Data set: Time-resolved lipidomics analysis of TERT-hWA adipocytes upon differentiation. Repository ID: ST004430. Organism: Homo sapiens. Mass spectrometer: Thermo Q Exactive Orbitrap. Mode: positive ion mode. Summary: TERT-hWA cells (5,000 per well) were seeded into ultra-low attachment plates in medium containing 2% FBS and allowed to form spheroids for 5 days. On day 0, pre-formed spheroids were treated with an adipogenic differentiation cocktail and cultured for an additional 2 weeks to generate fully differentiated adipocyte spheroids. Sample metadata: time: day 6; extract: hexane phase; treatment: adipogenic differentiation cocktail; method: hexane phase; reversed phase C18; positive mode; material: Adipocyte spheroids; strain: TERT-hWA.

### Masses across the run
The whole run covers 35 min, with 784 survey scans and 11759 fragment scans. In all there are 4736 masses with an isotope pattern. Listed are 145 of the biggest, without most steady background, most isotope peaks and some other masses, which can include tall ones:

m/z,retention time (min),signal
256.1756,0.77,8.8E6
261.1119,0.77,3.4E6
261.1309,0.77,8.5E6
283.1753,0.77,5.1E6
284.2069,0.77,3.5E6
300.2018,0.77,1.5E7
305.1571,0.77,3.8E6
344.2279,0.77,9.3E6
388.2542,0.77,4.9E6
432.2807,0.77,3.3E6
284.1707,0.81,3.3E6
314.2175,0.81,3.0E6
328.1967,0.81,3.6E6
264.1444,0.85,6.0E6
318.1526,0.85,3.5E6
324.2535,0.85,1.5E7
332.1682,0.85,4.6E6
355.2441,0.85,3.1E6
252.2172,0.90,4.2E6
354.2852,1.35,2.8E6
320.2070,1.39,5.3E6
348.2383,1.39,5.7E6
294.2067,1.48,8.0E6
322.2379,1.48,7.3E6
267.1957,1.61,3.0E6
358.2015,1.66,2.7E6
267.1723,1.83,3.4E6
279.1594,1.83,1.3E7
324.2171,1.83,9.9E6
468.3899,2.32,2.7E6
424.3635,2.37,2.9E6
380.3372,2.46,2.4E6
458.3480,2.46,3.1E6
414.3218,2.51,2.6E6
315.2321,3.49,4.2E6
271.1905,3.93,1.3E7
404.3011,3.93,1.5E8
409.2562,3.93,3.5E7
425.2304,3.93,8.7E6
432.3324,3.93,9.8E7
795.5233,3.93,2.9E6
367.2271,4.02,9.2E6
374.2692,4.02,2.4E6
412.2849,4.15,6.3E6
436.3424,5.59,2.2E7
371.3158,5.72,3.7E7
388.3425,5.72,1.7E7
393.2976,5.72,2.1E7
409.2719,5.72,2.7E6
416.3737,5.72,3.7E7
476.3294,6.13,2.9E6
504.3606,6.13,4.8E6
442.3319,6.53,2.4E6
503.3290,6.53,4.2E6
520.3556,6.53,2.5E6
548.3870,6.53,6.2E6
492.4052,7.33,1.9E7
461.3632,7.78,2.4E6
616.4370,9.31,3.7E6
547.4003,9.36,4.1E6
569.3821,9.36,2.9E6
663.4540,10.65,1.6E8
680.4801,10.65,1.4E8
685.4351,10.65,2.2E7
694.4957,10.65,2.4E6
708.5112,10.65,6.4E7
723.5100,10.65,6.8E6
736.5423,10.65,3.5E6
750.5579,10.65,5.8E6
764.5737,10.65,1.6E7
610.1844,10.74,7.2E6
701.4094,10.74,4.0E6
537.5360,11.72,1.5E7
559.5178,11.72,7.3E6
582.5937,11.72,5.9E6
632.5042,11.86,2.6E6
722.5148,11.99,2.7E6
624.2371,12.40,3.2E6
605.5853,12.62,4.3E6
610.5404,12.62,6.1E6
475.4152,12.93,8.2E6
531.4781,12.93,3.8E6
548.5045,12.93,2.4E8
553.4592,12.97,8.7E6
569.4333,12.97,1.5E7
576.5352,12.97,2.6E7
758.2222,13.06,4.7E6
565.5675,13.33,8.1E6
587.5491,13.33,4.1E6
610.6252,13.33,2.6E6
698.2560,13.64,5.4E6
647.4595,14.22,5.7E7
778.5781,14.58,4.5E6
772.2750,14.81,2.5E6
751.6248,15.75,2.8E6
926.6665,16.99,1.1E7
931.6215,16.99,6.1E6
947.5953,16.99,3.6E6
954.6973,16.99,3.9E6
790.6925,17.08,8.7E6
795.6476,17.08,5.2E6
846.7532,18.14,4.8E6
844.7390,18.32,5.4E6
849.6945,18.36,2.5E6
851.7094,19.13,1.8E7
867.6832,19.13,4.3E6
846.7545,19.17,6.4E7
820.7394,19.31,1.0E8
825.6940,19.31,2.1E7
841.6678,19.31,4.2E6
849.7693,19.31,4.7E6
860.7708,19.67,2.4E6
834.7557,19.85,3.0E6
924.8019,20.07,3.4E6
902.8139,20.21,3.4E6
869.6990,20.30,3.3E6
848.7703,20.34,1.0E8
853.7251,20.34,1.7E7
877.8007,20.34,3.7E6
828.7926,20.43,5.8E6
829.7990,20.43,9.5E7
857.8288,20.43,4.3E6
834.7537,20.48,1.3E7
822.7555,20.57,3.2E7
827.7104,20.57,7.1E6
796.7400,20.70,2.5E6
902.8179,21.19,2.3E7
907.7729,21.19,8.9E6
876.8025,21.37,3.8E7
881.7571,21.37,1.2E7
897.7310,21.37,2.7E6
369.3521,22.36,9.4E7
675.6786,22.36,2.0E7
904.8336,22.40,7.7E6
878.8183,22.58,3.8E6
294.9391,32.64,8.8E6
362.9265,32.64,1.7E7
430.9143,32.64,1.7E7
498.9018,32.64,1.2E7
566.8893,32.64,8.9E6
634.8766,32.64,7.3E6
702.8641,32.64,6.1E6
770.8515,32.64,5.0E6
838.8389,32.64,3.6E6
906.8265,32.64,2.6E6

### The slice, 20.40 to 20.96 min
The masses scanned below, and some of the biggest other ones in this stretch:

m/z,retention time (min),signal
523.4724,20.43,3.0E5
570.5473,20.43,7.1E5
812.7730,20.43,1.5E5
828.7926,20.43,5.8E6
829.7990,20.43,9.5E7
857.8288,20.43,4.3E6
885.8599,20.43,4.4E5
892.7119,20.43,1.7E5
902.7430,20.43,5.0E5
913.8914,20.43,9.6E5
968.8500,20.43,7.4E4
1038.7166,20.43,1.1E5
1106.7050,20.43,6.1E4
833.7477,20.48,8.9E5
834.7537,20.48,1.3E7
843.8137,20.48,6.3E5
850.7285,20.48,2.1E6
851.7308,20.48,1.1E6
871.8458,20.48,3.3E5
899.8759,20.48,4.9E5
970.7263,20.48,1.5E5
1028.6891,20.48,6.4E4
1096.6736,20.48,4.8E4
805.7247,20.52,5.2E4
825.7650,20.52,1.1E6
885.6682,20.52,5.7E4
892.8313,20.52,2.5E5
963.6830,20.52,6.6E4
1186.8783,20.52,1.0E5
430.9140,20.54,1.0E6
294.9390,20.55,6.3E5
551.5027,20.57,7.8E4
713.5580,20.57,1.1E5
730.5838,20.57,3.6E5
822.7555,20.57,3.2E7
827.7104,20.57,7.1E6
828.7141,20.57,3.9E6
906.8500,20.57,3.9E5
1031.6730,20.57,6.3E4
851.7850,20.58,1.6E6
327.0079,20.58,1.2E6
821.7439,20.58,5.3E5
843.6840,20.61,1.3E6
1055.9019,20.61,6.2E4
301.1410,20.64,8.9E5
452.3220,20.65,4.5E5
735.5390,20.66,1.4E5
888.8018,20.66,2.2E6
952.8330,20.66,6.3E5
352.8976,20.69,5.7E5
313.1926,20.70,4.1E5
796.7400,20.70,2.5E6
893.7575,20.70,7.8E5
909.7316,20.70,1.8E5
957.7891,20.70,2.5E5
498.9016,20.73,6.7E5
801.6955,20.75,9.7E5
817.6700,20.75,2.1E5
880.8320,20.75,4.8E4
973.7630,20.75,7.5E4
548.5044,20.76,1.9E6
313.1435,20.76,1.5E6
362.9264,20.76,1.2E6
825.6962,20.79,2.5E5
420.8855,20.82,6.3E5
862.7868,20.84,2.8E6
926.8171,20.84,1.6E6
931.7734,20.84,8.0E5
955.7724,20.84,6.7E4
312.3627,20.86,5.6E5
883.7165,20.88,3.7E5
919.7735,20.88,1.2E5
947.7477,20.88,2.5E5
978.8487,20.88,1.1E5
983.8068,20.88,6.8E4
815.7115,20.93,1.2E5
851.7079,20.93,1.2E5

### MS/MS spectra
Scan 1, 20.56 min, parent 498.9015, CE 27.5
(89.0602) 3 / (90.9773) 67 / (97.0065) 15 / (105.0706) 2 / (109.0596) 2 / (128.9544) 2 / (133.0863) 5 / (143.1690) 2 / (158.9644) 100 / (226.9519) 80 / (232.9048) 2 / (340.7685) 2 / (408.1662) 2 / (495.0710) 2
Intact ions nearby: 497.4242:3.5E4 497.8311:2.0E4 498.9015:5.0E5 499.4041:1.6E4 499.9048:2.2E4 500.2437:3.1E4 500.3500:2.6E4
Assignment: Likely salt cluster ion.

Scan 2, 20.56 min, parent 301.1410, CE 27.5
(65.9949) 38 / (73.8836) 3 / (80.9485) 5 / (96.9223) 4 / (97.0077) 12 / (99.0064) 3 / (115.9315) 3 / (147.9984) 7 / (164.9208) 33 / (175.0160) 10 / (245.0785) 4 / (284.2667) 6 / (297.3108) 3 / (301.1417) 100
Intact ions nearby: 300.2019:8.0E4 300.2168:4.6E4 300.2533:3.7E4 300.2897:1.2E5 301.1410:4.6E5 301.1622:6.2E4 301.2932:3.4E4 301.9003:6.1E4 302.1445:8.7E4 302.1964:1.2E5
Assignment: Ion formula probably C16H22NaO4+. A better scan would help confirm this.

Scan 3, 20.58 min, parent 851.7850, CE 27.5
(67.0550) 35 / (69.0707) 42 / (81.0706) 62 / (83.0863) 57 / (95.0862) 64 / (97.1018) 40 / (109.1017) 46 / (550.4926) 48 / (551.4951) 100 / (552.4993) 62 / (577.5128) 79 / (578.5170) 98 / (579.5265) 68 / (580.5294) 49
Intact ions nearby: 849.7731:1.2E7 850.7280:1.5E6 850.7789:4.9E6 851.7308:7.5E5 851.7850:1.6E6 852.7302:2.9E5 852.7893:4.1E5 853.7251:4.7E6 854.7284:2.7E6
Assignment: Composition C52H103N2O6+; not identified further. Another ion of the same compound would help confirm this.
Assigned peaks:
  578.5170: C36H68NO4+
  552.4993: C34H66NO4+
  109.1017: C8H13+
  97.1018: C7H13+
  95.0862: C7H11+
  83.0863: C6H11+
  81.0706: C6H9+
  69.0707: C5H9+
  67.0550: C5H7+

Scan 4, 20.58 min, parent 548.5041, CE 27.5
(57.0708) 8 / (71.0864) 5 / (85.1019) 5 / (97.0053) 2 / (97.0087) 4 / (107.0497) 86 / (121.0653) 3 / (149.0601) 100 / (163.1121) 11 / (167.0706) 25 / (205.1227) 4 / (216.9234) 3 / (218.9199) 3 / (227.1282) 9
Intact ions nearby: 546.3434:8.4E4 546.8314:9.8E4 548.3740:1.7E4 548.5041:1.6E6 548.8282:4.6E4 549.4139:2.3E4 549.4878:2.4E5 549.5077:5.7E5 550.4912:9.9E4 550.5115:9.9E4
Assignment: [M+NH4]+ of C35H62O3; probably Irganox 1076, CCCCCCCCCCCCCCCCCCOC(=O)CCc1cc(C(C)(C)C)c(O)c(C(C)(C)C)c1 or a near isomer.
Assigned peaks:
  167.0706: C9H11O3+
  163.1121: C11H15O+
  149.0601: C9H9O2+
  107.0497: C7H7O+
  85.1019: C6H13+
  71.0864: C5H11+
  57.0708: C4H9+

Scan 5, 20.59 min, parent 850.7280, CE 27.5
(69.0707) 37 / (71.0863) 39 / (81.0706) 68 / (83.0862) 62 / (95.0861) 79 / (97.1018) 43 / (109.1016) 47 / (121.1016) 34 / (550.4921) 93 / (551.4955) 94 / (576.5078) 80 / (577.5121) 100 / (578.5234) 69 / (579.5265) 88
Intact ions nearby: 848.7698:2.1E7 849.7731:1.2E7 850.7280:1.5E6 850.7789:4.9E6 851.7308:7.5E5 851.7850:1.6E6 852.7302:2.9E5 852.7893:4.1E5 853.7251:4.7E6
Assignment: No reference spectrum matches. Formula: undetermined. Fragments with one fitting formula: 121.1016 C9H13+, 109.1016 C8H13+, 97.1018 C7H13+, 95.0861 C7H11+, 83.0862 C6H11+, 81.0706 C6H9+, 71.0863 C5H11+, 69.0707 C5H9+. The spectrum may be mixed.

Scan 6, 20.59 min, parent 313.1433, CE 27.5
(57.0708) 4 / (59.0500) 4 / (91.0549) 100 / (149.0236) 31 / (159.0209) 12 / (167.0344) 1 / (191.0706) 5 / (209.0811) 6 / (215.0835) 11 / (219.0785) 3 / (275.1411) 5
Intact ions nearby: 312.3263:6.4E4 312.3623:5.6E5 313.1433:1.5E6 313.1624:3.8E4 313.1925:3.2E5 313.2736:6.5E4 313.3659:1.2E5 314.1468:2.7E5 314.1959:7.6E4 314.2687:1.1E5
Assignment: [M+H]+ of C19H20O4; probably Benzyl butyl phthalate, CCCCOC(=O)c1ccccc1C(=O)OCc1ccccc1 or a near isomer. Likely class: Benzene and substituted derivatives.
Assigned peaks:
  209.0811: C11H13O4+
  191.0706: C11H11O3+
  149.0236: C8H5O3+
  91.0549: C7H7+
  57.0708: C4H9+

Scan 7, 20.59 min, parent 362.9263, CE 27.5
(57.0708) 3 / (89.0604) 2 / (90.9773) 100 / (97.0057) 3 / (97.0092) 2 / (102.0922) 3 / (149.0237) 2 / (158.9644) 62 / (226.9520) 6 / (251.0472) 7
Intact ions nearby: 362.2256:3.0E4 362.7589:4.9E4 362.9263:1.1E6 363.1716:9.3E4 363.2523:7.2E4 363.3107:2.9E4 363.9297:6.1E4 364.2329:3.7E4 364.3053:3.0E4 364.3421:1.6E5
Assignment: Likely salt cluster ion.

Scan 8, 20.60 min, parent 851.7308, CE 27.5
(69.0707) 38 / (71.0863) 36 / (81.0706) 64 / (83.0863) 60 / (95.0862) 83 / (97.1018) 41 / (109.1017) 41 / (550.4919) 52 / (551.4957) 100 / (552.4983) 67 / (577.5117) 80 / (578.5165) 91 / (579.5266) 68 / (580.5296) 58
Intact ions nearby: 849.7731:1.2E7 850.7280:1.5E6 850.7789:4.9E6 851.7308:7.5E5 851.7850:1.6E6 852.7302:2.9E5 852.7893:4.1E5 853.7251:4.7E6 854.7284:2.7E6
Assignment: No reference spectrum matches. Formula: undetermined. Fragments with one fitting formula: 109.1017 C8H13+, 97.1018 C7H13+, 95.0862 C7H11+, 83.0863 C6H11+, 81.0706 C6H9+, 71.0863 C5H11+. The spectrum may be mixed.

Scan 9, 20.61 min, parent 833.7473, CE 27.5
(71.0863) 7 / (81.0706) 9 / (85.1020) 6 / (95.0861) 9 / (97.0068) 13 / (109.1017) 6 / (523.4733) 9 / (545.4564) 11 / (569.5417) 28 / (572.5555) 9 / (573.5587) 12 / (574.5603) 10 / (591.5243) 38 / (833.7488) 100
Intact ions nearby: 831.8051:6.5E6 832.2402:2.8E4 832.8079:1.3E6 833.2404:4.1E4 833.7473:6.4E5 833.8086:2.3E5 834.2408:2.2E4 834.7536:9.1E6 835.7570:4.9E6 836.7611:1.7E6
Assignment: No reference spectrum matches. Formula: undetermined. Fragments with one fitting formula: 109.1017 C8H13+, 95.0861 C7H11+, 85.1020 C6H13+, 81.0706 C6H9+, 71.0863 C5H11+.

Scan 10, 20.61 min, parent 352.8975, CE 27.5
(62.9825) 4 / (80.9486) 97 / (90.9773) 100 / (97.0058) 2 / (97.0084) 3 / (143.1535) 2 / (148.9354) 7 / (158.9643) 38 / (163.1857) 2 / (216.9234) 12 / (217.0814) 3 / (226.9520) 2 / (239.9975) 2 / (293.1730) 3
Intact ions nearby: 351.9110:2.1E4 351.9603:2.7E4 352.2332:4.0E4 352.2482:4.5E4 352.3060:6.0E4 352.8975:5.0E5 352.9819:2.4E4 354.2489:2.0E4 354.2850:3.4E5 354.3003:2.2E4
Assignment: Likely inorganic or metal-containing ion.

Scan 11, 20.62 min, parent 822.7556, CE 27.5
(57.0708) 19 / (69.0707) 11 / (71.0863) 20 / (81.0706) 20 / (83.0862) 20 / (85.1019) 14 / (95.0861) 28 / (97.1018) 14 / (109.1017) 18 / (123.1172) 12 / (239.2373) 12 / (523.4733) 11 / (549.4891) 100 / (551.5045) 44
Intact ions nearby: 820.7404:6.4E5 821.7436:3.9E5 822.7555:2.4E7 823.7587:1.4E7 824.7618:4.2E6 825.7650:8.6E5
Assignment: triacylglycerol; TG 48:1; C51H96O6; [M+NH4]+.
Assigned peaks:
  551.5045: C35H67O4+
  549.4891: C35H65O4+
  523.4733: C33H63O4+
  239.2373: C16H31O+
  123.1172: C9H15+
  109.1017: C8H13+
  97.1018: C7H13+
  95.0861: C7H11+
  85.1019: C6H13+
  83.0862: C6H11+
  81.0706: C6H9+
  71.0863: C5H11+
  69.0707: C5H9+
  57.0708: C4H9+

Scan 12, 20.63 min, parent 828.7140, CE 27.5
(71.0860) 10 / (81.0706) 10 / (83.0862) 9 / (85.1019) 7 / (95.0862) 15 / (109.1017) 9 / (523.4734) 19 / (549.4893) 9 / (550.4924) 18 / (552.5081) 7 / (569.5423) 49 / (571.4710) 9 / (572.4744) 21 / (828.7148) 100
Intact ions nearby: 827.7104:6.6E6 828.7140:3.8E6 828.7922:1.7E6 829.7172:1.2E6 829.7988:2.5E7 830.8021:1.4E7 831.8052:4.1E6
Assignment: Composition C51H96NaO6+; not identified further. Likely class: Glycerolipids. The selected precursor is its M+1 isotope peak.

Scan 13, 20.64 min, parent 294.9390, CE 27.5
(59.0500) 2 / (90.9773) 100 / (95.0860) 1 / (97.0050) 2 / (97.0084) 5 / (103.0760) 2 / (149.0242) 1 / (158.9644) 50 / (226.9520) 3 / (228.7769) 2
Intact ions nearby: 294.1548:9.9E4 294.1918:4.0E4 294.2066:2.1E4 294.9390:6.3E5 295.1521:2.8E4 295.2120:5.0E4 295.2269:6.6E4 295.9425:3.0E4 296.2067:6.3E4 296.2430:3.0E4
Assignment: Likely salt cluster ion.

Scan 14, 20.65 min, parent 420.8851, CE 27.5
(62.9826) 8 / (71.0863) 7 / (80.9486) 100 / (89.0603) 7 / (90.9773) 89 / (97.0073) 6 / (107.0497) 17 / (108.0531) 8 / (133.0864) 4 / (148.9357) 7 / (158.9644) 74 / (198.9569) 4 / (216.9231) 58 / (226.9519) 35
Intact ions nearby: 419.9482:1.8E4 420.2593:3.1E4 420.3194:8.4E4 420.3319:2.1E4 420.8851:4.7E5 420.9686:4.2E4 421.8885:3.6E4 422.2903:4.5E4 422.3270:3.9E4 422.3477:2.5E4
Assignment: Likely inorganic or metal-containing ion.

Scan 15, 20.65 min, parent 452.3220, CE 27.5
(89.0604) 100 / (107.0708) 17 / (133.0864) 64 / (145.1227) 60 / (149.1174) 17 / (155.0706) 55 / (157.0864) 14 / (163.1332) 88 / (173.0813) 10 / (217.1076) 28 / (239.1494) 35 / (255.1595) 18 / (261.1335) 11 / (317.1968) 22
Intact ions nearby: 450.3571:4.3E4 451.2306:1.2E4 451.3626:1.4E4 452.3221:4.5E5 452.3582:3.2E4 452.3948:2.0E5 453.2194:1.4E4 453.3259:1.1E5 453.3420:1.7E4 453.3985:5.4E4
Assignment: Likely Bis[2-(2-butoxyethoxy)ethyl] hexandioate, CCCCOCCOCCOC(=O)CCCCC(=O)OCCOCCOCCCC (C22H42O8, [M+NH4]+).
Chance of each structure for C22H42O8 [M+NH4]+:
  Bis[2-(2-butoxyethoxy)ethyl] hexandioate, CCCCOCCOCCOC(=O)CCCCC(=O)OCCOCCOCCCC (72%)
  other (28%)
Assigned peaks:
  239.1494: C10H23O6+
  217.1076: C10H17O5+
  173.0813: C8H13O4+
  163.1332: C8H19O3+ (*OCCOCCOCCCC)
  157.0864: C8H13O3+
  155.0706: C8H11O3+
  149.1174: C7H17O3+
  145.1227: C8H17O2+ (*CCOCCOCCCC)
  133.0864: C6H13O3+
  107.0708: C4H11O3+
  89.0604: C4H9O2+

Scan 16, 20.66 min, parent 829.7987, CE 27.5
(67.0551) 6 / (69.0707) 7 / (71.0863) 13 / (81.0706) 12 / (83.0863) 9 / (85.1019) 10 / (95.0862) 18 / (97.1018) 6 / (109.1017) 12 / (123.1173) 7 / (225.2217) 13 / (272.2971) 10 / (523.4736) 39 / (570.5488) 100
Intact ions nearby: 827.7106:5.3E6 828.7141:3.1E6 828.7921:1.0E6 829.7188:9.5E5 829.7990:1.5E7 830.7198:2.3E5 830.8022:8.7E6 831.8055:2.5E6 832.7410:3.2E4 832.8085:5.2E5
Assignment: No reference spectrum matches. Formula: undetermined. Fragments with one fitting formula: 123.1173 C9H15+, 109.1017 C8H13+, 97.1018 C7H13+, 95.0862 C7H11+, 85.1019 C6H13+, 83.0863 C6H11+, 81.0706 C6H9+, 71.0863 C5H11+, 69.0707 C5H9+.

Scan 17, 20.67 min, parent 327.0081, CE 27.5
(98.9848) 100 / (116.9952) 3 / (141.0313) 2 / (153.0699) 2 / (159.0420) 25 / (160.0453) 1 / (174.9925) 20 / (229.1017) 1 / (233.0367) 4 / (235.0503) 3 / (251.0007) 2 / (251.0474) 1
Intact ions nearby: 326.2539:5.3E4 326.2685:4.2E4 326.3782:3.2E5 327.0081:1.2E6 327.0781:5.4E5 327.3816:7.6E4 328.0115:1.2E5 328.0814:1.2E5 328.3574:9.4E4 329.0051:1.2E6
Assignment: Ion formula probably C9H19Cl3O4P+.

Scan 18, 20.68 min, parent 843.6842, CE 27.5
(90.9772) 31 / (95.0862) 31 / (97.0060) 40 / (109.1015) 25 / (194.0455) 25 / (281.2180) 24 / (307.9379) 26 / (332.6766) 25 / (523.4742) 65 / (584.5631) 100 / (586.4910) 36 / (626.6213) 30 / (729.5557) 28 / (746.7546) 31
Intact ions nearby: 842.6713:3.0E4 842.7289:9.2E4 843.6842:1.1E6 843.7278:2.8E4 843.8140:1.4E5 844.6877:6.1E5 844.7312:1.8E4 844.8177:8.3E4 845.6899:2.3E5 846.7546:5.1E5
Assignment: Comes out with scan 11, and the two masses fit one molecule, C51H96O6, as [M+NH4]+ there and [M+K]+ here. The ion is then C51H96KO6+.

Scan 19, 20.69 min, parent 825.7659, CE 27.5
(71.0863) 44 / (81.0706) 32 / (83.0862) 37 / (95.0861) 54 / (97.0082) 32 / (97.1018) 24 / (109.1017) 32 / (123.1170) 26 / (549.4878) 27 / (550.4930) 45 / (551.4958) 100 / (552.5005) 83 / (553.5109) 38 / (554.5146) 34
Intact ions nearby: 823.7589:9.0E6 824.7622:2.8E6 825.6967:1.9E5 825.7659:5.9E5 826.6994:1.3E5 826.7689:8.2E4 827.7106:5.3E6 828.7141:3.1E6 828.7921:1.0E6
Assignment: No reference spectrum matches. Formula: undetermined. Fragments with one fitting formula: 123.1170 C9H15+, 109.1017 C8H13+, 97.1018 C7H13+, 95.0861 C7H11+, 83.0862 C6H11+, 81.0706 C6H9+, 71.0863 C5H11+.

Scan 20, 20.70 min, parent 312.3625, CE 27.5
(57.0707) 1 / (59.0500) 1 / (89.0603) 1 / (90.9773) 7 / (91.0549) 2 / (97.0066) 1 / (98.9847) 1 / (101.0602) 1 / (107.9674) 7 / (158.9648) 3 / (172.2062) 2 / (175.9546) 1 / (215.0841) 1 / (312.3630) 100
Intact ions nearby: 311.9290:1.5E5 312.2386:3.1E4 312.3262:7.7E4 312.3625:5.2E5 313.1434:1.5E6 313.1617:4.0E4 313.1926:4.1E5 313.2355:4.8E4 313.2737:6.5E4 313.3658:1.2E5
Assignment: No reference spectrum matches. Formula: undetermined. Fragments with one fitting formula: 172.2062 C11H26N+, 101.0602 C5H9O2+, 91.0549 C7H7+, 89.0603 C4H9O2+.

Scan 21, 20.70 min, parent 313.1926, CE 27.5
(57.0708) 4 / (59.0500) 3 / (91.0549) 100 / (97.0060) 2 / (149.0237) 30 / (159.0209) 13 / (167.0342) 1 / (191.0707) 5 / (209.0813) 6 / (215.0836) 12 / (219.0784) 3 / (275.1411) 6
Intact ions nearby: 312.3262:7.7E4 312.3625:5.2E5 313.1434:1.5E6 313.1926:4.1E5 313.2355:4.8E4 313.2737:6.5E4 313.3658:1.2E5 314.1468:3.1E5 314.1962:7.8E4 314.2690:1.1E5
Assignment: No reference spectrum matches. Formula candidates: C17H30O3P+ 0.20. Fragments with one fitting formula: 91.0549 C7H7+. The spectrum may be mixed.

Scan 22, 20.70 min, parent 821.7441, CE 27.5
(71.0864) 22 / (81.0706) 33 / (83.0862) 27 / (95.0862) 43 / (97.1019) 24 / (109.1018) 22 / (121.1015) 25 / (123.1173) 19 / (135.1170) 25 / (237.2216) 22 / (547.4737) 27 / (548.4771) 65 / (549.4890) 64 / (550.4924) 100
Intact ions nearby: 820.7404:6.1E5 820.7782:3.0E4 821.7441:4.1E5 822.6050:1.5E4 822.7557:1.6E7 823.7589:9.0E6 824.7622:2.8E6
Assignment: Composition C51H98NO6+; not identified further. Likely class: Glycerolipids. The selected precursor is its M+1 isotope peak.

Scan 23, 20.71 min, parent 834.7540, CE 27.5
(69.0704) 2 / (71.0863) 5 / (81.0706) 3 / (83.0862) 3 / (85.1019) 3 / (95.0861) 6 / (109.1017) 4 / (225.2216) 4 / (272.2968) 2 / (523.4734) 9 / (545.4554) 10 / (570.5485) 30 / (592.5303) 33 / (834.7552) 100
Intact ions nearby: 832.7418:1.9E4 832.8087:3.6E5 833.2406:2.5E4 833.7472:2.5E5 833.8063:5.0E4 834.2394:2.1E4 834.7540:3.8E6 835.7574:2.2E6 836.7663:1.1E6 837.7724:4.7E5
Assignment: Ion formula probably C52H100NO6+.
Assigned peaks:
  834.7552: C52H100NO6+ (precursor)
  570.5485: C35H72NO4+
  523.4734: C33H63O4+
  272.2968: C17H38NO+
  225.2216: C15H29O+
  109.1017: C8H13+
  95.0861: C7H11+
  85.1019: C6H13+
  83.0862: C6H11+
  81.0706: C6H9+
  71.0863: C5H11+
  69.0704: C5H9+

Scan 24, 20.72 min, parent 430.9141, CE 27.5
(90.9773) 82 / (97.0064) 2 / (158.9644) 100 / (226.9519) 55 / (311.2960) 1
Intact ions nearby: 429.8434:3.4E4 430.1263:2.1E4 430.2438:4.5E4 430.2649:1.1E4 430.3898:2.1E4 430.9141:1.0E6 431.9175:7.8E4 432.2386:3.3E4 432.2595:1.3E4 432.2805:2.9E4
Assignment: Likely salt cluster ion.

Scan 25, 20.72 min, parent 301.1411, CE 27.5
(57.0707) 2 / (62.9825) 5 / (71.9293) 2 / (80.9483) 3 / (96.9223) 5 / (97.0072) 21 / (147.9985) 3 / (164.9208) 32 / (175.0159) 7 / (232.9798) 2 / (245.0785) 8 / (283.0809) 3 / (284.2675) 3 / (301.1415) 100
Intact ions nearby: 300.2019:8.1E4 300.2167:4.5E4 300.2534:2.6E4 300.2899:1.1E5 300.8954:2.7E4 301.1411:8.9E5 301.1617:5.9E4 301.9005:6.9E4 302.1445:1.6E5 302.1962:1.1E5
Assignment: Ion formula probably C16H22NaO4+. A better scan would help confirm this.

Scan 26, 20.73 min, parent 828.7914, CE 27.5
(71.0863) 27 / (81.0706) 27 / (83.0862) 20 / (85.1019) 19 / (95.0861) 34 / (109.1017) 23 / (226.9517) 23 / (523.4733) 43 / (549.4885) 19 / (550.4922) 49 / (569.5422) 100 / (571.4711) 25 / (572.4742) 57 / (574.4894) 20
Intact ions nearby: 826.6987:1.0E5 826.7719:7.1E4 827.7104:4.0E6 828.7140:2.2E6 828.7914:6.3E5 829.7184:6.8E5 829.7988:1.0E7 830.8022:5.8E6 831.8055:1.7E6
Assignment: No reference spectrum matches. Formula: undetermined. Fragments with one fitting formula: 109.1017 C8H13+, 95.0861 C7H11+, 85.1019 C6H13+, 83.0862 C6H11+, 81.0706 C6H9+, 71.0863 C5H11+. The spectrum may be mixed.

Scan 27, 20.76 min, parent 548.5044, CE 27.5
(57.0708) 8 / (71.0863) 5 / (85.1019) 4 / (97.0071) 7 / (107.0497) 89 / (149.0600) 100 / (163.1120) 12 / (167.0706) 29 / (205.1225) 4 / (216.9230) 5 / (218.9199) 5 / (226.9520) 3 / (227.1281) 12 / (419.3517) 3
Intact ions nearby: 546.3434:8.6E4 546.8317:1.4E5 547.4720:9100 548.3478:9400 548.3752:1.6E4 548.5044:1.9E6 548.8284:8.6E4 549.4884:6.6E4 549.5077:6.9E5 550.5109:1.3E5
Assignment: [M+NH4]+ of C35H62O3; probably Irganox 1076, CCCCCCCCCCCCCCCCCCOC(=O)CCc1cc(C(C)(C)C)c(O)c(C(C)(C)C)c1 or a near isomer. Likely class: Fatty Acyls.
Assigned peaks:
  205.1225: C13H17O2+
  167.0706: C9H11O3+
  163.1120: C11H15O+
  149.0600: C9H9O2+
  107.0497: C7H7O+
  85.1019: C6H13+
  71.0863: C5H11+
  57.0708: C4H9+

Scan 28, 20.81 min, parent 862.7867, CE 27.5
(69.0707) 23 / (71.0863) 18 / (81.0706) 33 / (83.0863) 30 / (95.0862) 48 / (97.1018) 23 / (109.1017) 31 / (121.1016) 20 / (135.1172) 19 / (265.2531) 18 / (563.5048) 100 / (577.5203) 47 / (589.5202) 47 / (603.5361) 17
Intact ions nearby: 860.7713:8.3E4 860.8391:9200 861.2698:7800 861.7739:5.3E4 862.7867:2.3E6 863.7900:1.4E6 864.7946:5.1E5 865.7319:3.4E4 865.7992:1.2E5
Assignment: Level 3: TG 51:2 | C54H100O6 | [M+NH4]+.
Assigned peaks:
  603.5361: C39H71O4+
  589.5202: C38H69O4+
  577.5203: C37H69O4+
  563.5048: C36H67O4+
  265.2531: C18H33O+
  135.1172: C10H15+
  121.1016: C9H13+
  109.1017: C8H13+
  97.1018: C7H13+
  95.0862: C7H11+
  83.0863: C6H11+
  81.0706: C6H9+
  71.0863: C5H11+
  69.0707: C5H9+

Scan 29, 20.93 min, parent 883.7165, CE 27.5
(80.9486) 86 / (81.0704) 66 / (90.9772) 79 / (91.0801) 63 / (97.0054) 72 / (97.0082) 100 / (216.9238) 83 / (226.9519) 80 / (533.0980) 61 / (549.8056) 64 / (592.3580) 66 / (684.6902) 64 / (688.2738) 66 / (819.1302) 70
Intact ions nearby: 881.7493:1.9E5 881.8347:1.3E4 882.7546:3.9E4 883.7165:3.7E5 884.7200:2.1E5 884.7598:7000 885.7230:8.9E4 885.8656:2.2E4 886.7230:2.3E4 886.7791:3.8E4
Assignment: Appears at about the same time as scan 28, and the two masses fit one molecule, C54H100O6, as [M+NH4]+ there and [M+K]+ here. That would make the ion C54H100KO6+.

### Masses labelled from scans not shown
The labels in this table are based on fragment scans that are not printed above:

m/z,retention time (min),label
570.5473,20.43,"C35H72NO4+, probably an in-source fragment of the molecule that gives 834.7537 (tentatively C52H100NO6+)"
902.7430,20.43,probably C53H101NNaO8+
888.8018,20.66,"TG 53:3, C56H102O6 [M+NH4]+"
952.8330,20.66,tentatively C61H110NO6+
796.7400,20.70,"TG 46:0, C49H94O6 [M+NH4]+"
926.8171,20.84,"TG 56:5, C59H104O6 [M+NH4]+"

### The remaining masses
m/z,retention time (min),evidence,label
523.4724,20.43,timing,probably an in-source fragment of the molecule that gives 834.7537 (tentatively C52H100NO6+)
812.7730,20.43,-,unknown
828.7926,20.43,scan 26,unknown
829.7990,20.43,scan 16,unknown
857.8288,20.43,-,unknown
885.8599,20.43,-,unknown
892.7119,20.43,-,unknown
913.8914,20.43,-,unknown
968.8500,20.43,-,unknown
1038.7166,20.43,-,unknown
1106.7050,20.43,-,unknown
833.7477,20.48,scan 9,unknown
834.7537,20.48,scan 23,tentatively C52H100NO6+
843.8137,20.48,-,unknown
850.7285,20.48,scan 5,unknown
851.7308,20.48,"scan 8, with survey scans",probably an isotope peak of 850.7285
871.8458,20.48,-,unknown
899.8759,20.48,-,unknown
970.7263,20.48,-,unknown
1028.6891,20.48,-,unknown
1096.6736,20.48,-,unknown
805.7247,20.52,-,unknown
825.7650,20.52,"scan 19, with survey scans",probably an isotope peak of 822.7555
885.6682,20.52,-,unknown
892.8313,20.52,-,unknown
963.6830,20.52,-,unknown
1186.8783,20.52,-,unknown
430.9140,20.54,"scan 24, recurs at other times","probably a salt cluster ion (perhaps background, or a peak's tail)"
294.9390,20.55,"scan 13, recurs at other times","probably a salt cluster ion (perhaps background, or a peak's tail)"
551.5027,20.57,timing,probably an in-source fragment of the molecule that gives 822.7555 (TG 48:1)
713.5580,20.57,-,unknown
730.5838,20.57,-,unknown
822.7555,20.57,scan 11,"TG 48:1, C51H96O6 [M+NH4]+"
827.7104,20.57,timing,probably [M+Na]+ of the molecule that gives 822.7555 (TG 48:1)
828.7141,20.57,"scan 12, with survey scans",probably an isotope peak of 827.7104
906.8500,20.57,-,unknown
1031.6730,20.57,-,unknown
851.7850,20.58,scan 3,probably C52H103N2O6+
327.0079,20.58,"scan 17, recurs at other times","tentatively C9H19Cl3O4P+ (perhaps background, or a peak's tail)"
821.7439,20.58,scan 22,perhaps an isotope peak of C51H98NO6+
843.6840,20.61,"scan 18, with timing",probably [M+K]+ of the molecule that gives 822.7555 (TG 48:1)
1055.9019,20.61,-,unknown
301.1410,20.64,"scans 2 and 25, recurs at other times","tentatively C16H22NaO4+ (perhaps background, or a peak's tail)"
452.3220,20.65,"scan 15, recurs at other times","likely Bis[2-(2-butoxyethoxy)ethyl] hexandioate, C22H42O8 [M+NH4]+, usually a lab contaminant (perhaps background, or a peak's tail)"
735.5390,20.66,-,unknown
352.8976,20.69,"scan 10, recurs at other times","probably an inorganic or metal-containing ion (perhaps background, or a peak's tail)"
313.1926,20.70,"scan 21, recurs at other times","unknown (perhaps background, or a peak's tail)"
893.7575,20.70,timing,probably [M+Na]+ of the molecule that gives 888.8018 (TG 53:3)
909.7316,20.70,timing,probably [M+K]+ of the molecule that gives 888.8018 (TG 53:3)
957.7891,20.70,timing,probably [M+Na]+ of the molecule that gives 952.8330 (tentatively C61H106O6)
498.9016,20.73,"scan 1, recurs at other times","probably a salt cluster ion (perhaps background, or a peak's tail)"
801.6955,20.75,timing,probably [M+Na]+ of the molecule that gives 796.7400 (TG 46:0)
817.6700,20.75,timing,probably [M+K]+ of the molecule that gives 796.7400 (TG 46:0)
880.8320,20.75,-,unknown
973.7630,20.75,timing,probably [M+K]+ of the molecule that gives 952.8330 (tentatively C61H106O6)
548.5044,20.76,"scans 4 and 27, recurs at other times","likely Irganox 1076 or an isomer, C35H62O3 [M+NH4]+, usually a lab contaminant (perhaps background, or a peak's tail)"
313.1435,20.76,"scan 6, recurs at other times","likely Benzyl butyl phthalate or an isomer, C19H20O4 [M+H]+, usually a lab contaminant (perhaps background, or a peak's tail)"
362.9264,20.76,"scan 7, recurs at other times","probably a salt cluster ion (perhaps background, or a peak's tail)"
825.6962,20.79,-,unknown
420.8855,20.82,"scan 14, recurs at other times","probably an inorganic or metal-containing ion (perhaps background, or a peak's tail)"
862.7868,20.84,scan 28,"TG 51:2, C54H100O6 [M+NH4]+"
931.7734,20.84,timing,probably [M+Na]+ of the molecule that gives 926.8171 (TG 56:5)
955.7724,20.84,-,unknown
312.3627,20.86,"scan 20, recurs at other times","unknown (perhaps background, or a peak's tail)"
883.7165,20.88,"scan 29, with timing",probably [M+K]+ of the molecule that gives 862.7868 (TG 51:2)
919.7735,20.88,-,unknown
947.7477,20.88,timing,probably [M+K]+ of the molecule that gives 926.8171 (TG 56:5)
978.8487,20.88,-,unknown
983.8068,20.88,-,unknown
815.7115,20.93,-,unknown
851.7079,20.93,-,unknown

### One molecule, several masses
- At 20.57 min, 4 masses probably come from one molecule, TG 48:1 (C51H96O6): 822.7555 [M+NH4]+, 827.7104 [M+Na]+, 843.6840 [M+K]+ and 551.5027 fragment.
- At 20.66 min, 3 masses probably come from one molecule, TG 53:3 (C56H102O6): 888.8018 [M+NH4]+, 893.7575 [M+Na]+ and 909.7316 [M+K]+.
- At 20.66 min, 3 masses probably come from one molecule, C61H106O6: 952.8330 [M+NH4]+, 957.7891 [M+Na]+ and 973.7630 [M+K]+.
- At 20.70 min, 3 masses probably come from one molecule, TG 46:0 (C49H94O6): 796.7400 [M+NH4]+, 801.6955 [M+Na]+ and 817.6700 [M+K]+.
- At 20.84 min, 2 masses probably come from one molecule, TG 51:2 (C54H100O6): 862.7868 [M+NH4]+ and 883.7165 [M+K]+.
- At 20.84 min, 3 masses probably come from one molecule, TG 56:5 (C59H104O6): 926.8171 [M+NH4]+, 931.7734 [M+Na]+ and 947.7477 [M+K]+.